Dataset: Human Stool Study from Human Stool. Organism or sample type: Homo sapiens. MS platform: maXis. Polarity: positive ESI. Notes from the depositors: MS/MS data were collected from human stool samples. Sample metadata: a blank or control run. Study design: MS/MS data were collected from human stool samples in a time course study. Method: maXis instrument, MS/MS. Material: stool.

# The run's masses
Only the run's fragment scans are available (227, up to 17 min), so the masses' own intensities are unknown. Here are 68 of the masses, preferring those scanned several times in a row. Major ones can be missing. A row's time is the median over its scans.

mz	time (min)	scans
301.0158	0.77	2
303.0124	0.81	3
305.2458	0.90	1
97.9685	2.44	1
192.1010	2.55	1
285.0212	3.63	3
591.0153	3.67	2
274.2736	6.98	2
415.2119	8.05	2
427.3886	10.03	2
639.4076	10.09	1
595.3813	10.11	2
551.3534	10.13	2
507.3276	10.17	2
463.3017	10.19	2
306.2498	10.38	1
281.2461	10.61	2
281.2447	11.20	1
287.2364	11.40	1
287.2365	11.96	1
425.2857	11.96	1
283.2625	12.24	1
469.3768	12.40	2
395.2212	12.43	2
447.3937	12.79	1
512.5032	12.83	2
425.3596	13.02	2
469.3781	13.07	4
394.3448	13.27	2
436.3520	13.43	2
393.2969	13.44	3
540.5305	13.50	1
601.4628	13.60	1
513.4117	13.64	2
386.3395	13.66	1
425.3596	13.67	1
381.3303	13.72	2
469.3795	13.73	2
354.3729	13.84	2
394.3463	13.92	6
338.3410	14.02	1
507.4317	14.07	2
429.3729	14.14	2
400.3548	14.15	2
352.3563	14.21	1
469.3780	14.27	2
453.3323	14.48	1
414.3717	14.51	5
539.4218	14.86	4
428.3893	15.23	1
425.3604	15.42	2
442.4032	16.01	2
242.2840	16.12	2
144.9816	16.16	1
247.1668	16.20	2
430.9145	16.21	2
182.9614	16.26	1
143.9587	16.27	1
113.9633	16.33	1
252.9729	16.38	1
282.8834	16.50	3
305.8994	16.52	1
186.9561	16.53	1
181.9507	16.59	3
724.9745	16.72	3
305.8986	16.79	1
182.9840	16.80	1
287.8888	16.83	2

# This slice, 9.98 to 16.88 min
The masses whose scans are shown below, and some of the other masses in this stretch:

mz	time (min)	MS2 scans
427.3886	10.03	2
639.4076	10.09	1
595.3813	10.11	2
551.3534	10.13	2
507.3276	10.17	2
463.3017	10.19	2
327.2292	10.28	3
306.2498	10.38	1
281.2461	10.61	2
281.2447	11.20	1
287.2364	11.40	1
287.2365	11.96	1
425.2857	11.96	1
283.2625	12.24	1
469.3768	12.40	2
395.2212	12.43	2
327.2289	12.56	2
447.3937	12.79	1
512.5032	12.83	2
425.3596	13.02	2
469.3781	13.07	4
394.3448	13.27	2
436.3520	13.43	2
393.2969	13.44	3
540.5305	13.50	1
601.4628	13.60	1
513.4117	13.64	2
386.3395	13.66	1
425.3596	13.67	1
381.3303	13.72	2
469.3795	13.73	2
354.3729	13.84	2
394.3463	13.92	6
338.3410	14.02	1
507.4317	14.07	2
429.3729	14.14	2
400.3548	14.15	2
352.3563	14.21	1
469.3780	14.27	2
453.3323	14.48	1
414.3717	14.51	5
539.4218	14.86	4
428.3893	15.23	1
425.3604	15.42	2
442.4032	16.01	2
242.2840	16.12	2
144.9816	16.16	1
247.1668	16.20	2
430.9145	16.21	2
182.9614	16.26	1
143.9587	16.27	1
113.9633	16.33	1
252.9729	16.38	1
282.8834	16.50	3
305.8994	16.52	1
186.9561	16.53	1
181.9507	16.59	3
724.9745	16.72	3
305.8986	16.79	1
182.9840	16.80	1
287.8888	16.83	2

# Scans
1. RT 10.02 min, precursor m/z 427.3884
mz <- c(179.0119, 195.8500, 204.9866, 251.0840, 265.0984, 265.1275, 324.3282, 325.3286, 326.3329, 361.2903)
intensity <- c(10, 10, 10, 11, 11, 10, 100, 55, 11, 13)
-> Tentative composition C25H51N2O3+. Some main peaks are unassigned, so the spectrum may be mixed.

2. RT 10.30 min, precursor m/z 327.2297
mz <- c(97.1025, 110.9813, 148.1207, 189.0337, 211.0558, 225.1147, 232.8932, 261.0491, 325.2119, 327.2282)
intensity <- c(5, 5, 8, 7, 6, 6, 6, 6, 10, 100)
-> Tentative composition C20H32NaO2+. This scan alone may not settle the call.

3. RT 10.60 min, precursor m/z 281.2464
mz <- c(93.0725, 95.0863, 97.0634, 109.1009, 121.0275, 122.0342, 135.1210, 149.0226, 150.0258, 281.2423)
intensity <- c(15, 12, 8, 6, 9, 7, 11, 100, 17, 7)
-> Composition C18H33O2+; not identified further. This scan alone may not settle the call. Some main peaks are unassigned, so the spectrum may be mixed.

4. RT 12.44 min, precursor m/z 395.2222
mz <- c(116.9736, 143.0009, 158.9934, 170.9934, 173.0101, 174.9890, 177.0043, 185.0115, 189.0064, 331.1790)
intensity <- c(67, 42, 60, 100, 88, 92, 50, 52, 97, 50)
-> Likely metal adduct ion. This scan alone may not settle the call.

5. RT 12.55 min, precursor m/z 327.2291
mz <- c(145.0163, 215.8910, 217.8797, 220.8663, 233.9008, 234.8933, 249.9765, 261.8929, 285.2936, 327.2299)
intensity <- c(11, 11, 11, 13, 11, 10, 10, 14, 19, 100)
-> Tentative composition C20H32NaO2+. This scan alone may not settle the call. Some main peaks are unassigned, so the spectrum may be mixed.

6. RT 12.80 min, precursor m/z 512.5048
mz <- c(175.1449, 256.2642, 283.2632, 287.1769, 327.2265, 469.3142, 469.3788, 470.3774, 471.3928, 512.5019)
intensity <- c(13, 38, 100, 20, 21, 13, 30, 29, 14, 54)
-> Tentative composition C32H66NO3+. Some main peaks are unassigned, so the spectrum may be mixed.

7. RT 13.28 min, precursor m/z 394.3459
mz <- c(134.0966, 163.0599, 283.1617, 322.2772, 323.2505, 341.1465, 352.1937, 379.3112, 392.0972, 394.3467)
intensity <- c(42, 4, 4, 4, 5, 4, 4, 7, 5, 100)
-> [M+H]+ of C28H43N, probably DODPA, CC(C)(C)CC(C)(C)c1ccc(Nc2ccc(C(C)(C)CC(C)(C)C)cc2)cc1. This scan alone may not settle the call.
Ranked candidates for C28H43N [M+H]+:
DODPA, CC(C)(C)CC(C)(C)c1ccc(Nc2ccc(C(C)(C)CC(C)(C)C)cc2)cc1, p=0.74
not listed, p=0.26
Peaks:
134.0966: C9H12N+
394.3467: C28H44N+ (precursor)

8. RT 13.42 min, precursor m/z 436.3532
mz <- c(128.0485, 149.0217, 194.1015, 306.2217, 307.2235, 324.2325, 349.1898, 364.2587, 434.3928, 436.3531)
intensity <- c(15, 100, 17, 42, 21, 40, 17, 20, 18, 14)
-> Formula candidates: C23H51NO4P+ 0.14.

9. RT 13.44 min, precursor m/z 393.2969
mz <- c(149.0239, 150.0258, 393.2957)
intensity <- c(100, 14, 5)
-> Tentative composition C22H42NaO4+. This scan alone may not settle the call.

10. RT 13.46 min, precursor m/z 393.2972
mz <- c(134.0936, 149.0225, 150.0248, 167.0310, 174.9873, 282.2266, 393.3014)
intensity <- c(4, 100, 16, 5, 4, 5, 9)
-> Tentative composition C22H42NaO4+. This scan alone may not settle the call.

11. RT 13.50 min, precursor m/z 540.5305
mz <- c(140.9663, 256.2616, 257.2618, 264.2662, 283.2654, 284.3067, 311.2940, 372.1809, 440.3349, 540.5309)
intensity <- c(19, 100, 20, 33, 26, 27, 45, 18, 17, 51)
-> Formula candidates: C34H70NO3+ 0.21.

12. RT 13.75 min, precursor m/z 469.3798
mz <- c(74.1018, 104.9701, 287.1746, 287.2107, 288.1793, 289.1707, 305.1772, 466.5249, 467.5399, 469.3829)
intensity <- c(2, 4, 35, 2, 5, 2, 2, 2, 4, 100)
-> Formula candidates: C26H55NaO3P+ 0.08.

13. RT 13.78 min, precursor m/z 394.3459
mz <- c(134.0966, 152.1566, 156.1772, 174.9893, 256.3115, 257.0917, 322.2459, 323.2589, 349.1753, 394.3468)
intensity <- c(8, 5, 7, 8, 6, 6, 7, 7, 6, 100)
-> Tentative composition C28H44N+. This scan alone may not settle the call.

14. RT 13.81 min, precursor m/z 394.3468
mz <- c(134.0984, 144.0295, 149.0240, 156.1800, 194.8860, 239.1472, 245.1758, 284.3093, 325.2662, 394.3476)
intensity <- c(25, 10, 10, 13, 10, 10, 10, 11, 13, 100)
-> Tentative composition C28H44N+. This scan alone may not settle the call.

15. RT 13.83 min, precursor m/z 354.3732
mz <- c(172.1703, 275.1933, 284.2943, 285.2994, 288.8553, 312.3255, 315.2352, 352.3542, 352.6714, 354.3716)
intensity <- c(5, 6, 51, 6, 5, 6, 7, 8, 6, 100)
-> Ion C23H48NO+, likely [M+H]+ of C23H47NO; structure open.
Ranked candidates for C23H47NO [M+H]+:
amylamine-C18:0, CCCCCCCCCCCCCCCCCC(=O)NCCCCC, p=0.06
N-(3-methylbutyl)octadecanamide, CCCCCCCCCCCCCCCCCC(=O)NCCC(C)C, p=0.04
not listed, p=0.90
Peaks:
172.1703: C10H22NO+
284.2943: C18H38NO+ (C5H10 lost)
312.3255: C20H42NO+ (C3H6 lost)
354.3716: C23H48NO+ (precursor)

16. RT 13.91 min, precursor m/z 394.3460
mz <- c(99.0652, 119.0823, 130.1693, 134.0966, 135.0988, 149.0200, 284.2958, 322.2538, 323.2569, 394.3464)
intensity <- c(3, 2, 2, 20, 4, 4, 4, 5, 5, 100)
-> [M+H]+ of C28H43N, probably DODPA, CC(C)(C)CC(C)(C)c1ccc(Nc2ccc(C(C)(C)CC(C)(C)C)cc2)cc1.

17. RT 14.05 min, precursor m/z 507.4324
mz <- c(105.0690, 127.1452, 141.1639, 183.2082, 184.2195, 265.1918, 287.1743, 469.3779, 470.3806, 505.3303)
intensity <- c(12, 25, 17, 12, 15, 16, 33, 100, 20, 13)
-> Small ions: 141.1639 C10H21+.

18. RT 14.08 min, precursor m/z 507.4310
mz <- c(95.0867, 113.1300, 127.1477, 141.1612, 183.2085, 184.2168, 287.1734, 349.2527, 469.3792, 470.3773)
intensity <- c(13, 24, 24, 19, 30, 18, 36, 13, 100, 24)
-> Small ions: 127.1477 C9H19+, 95.0867 C7H11+.

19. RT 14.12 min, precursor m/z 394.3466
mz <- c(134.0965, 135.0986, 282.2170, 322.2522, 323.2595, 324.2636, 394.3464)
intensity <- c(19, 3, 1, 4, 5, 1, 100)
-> [M+H]+ of C28H43N, probably DODPA, CC(C)(C)CC(C)(C)c1ccc(Nc2ccc(C(C)(C)CC(C)(C)C)cc2)cc1. Class: Benzene and substituted derivatives.
Ranked candidates for C28H43N [M+H]+:
DODPA, CC(C)(C)CC(C)(C)c1ccc(Nc2ccc(C(C)(C)CC(C)(C)C)cc2)cc1, p=0.71
CCCCCC(C)(C)c1ccc(Nc2ccc(C(C)(C)CCCCC)cc2)cc1, p=0.12
CCC(C)(C)C(C)(C)c1ccc(Nc2ccc(C(C)(C)C(C)(C)CC)cc2)cc1, p=0.04
not listed, p=0.13
Peaks:
134.0965: C9H12N+
322.2522: C23H32N+ (*C(C)(C)c1ccc(Nc2ccc(C(C)(C)CC(C)(C)C)cc2)cc1)
394.3464: C28H44N+ (precursor)

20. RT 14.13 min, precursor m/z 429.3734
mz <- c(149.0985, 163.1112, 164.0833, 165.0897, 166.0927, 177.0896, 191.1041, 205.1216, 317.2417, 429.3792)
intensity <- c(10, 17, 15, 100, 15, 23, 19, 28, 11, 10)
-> Tentative composition C29H49O2+. Class: Prenol lipids.
Ranked candidates for C29H48O2 [M+H]+:
C=C(C)CCCC(C)CCCC(C)CCCC1(C)CCc2c(C)c(O)c(C)c(C)c2O1, p=0.24
not listed, p=0.76
Peaks:
163.1112: C11H15O+
165.0897: C10H13O2+
177.0896: C11H13O2+
205.1216: C13H17O2+

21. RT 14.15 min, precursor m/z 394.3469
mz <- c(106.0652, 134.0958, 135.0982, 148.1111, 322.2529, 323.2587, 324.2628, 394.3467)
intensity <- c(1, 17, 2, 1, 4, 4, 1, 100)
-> Tentatively DODPA, CC(C)(C)CC(C)(C)c1ccc(Nc2ccc(C(C)(C)CC(C)(C)C)cc2)cc1 (C28H43N, [M+H]+). Class: Benzene and substituted derivatives.
Ranked candidates for C28H43N [M+H]+:
DODPA, CC(C)(C)CC(C)(C)c1ccc(Nc2ccc(C(C)(C)CC(C)(C)C)cc2)cc1, p=0.70
CCCCCC(C)(C)c1ccc(Nc2ccc(C(C)(C)CCCCC)cc2)cc1, p=0.12
CCC(C)(C)C(C)(C)c1ccc(Nc2ccc(C(C)(C)C(C)(C)CC)cc2)cc1, p=0.04
not listed, p=0.14
Peaks:
106.0652: C7H8N+
134.0958: C9H12N+
148.1111: C10H14N+
322.2529: C23H32N+ (C5H12 lost)
394.3467: C28H44N+ (precursor)

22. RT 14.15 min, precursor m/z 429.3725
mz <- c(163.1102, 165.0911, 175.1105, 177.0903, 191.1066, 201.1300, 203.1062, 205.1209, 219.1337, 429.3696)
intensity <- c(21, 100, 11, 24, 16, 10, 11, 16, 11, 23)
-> Tentative composition C29H49O2+. Class: Prenol lipids.
Ranked candidates for C29H48O2 [M+H]+:
C=C(C)CCCC(C)CCCC(C)CCCC1(C)CCc2c(C)c(O)c(C)c(C)c2O1, p=0.42
Cc1c(C)c2c(c(C)c1O)CCC(C)(CCCC(C)CCCC(C)CCC1CC1C)O2, p=0.03
not listed, p=0.55
Peaks:
163.1102: C11H15O+
165.0911: C10H13O2+
175.1105: C12H15O+
177.0903: C11H13O2+
191.1066: C12H15O2+
203.1062: C13H15O2+
205.1209: C13H17O2+
429.3696: C29H49O2+ (precursor)

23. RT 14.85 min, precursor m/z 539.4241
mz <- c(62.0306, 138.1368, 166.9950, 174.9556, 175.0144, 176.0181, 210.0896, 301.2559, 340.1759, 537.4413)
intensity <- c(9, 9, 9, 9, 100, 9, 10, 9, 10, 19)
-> Unassigned.

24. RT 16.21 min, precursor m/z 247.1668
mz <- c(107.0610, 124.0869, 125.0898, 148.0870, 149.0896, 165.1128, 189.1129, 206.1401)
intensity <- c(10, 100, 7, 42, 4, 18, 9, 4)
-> Tentative composition C12H19N6+.
Peaks:
107.0610: C6H7N2+
124.0869: C6H10N3+
148.0870: C8H10N3+ (C4H9N3 lost)
165.1128: C8H13N4+ (C4H6N2 lost)
189.1129: C10H13N4+ (C2H6N2 lost)
206.1401: C10H16N5+ (C2H3N lost)

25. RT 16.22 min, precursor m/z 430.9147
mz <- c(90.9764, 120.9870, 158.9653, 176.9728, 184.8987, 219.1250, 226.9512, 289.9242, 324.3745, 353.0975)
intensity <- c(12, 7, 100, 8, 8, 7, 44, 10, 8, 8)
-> Likely salt cluster ion. This scan alone may not settle the call.

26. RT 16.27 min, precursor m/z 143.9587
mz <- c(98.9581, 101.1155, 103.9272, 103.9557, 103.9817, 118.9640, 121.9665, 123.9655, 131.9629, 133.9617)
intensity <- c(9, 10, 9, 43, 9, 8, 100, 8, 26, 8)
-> Likely inorganic or metal-containing ion.

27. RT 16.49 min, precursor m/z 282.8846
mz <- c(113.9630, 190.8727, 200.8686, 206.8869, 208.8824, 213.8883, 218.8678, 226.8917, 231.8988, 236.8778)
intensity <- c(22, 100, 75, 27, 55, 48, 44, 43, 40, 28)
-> Likely inorganic or metal-containing ion.

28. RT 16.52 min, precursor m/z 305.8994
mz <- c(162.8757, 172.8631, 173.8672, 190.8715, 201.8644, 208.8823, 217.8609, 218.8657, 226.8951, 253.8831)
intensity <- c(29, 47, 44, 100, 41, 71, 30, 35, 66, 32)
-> Likely inorganic or metal-containing ion. This scan alone may not settle the call.

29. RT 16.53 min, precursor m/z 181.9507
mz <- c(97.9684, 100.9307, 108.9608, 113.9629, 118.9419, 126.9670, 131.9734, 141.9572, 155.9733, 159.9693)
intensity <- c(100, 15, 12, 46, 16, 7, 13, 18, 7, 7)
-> Likely inorganic or metal-containing ion.

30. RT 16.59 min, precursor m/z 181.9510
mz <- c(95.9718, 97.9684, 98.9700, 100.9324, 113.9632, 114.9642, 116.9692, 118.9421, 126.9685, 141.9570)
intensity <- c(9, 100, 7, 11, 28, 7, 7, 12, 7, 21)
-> Likely inorganic or metal-containing ion.

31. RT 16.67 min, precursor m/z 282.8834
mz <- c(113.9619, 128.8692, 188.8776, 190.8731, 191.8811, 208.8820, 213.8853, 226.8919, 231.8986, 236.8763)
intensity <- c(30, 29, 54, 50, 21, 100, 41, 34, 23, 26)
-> Likely inorganic or metal-containing ion. This scan alone may not settle the call.

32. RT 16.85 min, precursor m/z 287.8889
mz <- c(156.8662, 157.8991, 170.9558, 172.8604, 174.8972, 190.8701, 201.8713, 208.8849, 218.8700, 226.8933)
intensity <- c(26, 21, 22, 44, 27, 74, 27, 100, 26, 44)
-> Likely inorganic or metal-containing ion. This scan alone may not settle the call.

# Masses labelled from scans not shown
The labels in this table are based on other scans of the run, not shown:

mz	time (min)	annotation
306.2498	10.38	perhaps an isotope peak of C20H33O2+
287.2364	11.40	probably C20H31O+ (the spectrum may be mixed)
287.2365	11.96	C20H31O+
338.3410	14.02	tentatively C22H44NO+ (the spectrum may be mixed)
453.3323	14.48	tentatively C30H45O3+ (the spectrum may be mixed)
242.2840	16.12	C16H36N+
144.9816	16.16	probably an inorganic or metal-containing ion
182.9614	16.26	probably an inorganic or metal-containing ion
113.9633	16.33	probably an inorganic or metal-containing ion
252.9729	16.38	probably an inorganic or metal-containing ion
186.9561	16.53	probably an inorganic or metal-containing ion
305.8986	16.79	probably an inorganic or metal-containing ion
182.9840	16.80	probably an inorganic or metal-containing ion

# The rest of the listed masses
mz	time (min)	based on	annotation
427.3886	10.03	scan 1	tentatively C25H51N2O3+ (the spectrum may be mixed)
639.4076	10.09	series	likely a PEG-type polymer or detergent, in a series 44.026 Da apart in neutral mass
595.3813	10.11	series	likely a PEG-type polymer or detergent, in a series 44.026 Da apart in neutral mass
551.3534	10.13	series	likely a PEG-type polymer or detergent, in a series 44.026 Da apart in neutral mass
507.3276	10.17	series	likely a PEG-type polymer or detergent, in a series 44.026 Da apart in neutral mass
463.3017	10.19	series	likely a PEG-type polymer or detergent, in a series 44.026 Da apart in neutral mass
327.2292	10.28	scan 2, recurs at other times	tentatively C20H32NaO2+ (perhaps background, or a peak's tail)
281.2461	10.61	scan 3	probably C18H33O2+ (the spectrum may be mixed)
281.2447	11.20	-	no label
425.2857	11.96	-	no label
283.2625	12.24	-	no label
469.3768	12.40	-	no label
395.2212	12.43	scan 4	probably a metal adduct ion
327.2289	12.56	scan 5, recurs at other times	tentatively C20H32NaO2+ (the spectrum may be mixed) (perhaps background, or a peak's tail)
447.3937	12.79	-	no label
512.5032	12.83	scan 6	tentatively C32H66NO3+ (the spectrum may be mixed)
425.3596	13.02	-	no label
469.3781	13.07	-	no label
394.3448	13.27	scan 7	likely DODPA, C28H43N [M+H]+, usually a lab contaminant
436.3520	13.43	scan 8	no label
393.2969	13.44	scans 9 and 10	tentatively C22H42NaO4+
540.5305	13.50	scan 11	no label
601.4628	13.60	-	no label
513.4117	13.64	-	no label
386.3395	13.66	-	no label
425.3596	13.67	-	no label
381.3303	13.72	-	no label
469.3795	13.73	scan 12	no label
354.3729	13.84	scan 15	probably C23H47NO [M+H]+
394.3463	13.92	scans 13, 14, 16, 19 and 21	likely DODPA, C28H43N [M+H]+, usually a lab contaminant
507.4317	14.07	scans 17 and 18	no label
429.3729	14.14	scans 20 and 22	tentatively C29H49O2+
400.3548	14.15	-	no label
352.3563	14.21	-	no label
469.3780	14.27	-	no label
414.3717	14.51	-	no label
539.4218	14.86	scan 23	no label
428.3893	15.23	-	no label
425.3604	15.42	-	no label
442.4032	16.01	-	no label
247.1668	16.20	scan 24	tentatively C12H19N6+
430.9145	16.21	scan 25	probably a salt cluster ion
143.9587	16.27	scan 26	probably an inorganic or metal-containing ion
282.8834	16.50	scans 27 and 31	probably an inorganic or metal-containing ion
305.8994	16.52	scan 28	probably an inorganic or metal-containing ion
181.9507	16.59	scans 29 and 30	probably an inorganic or metal-containing ion
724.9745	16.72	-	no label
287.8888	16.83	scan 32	probably an inorganic or metal-containing ion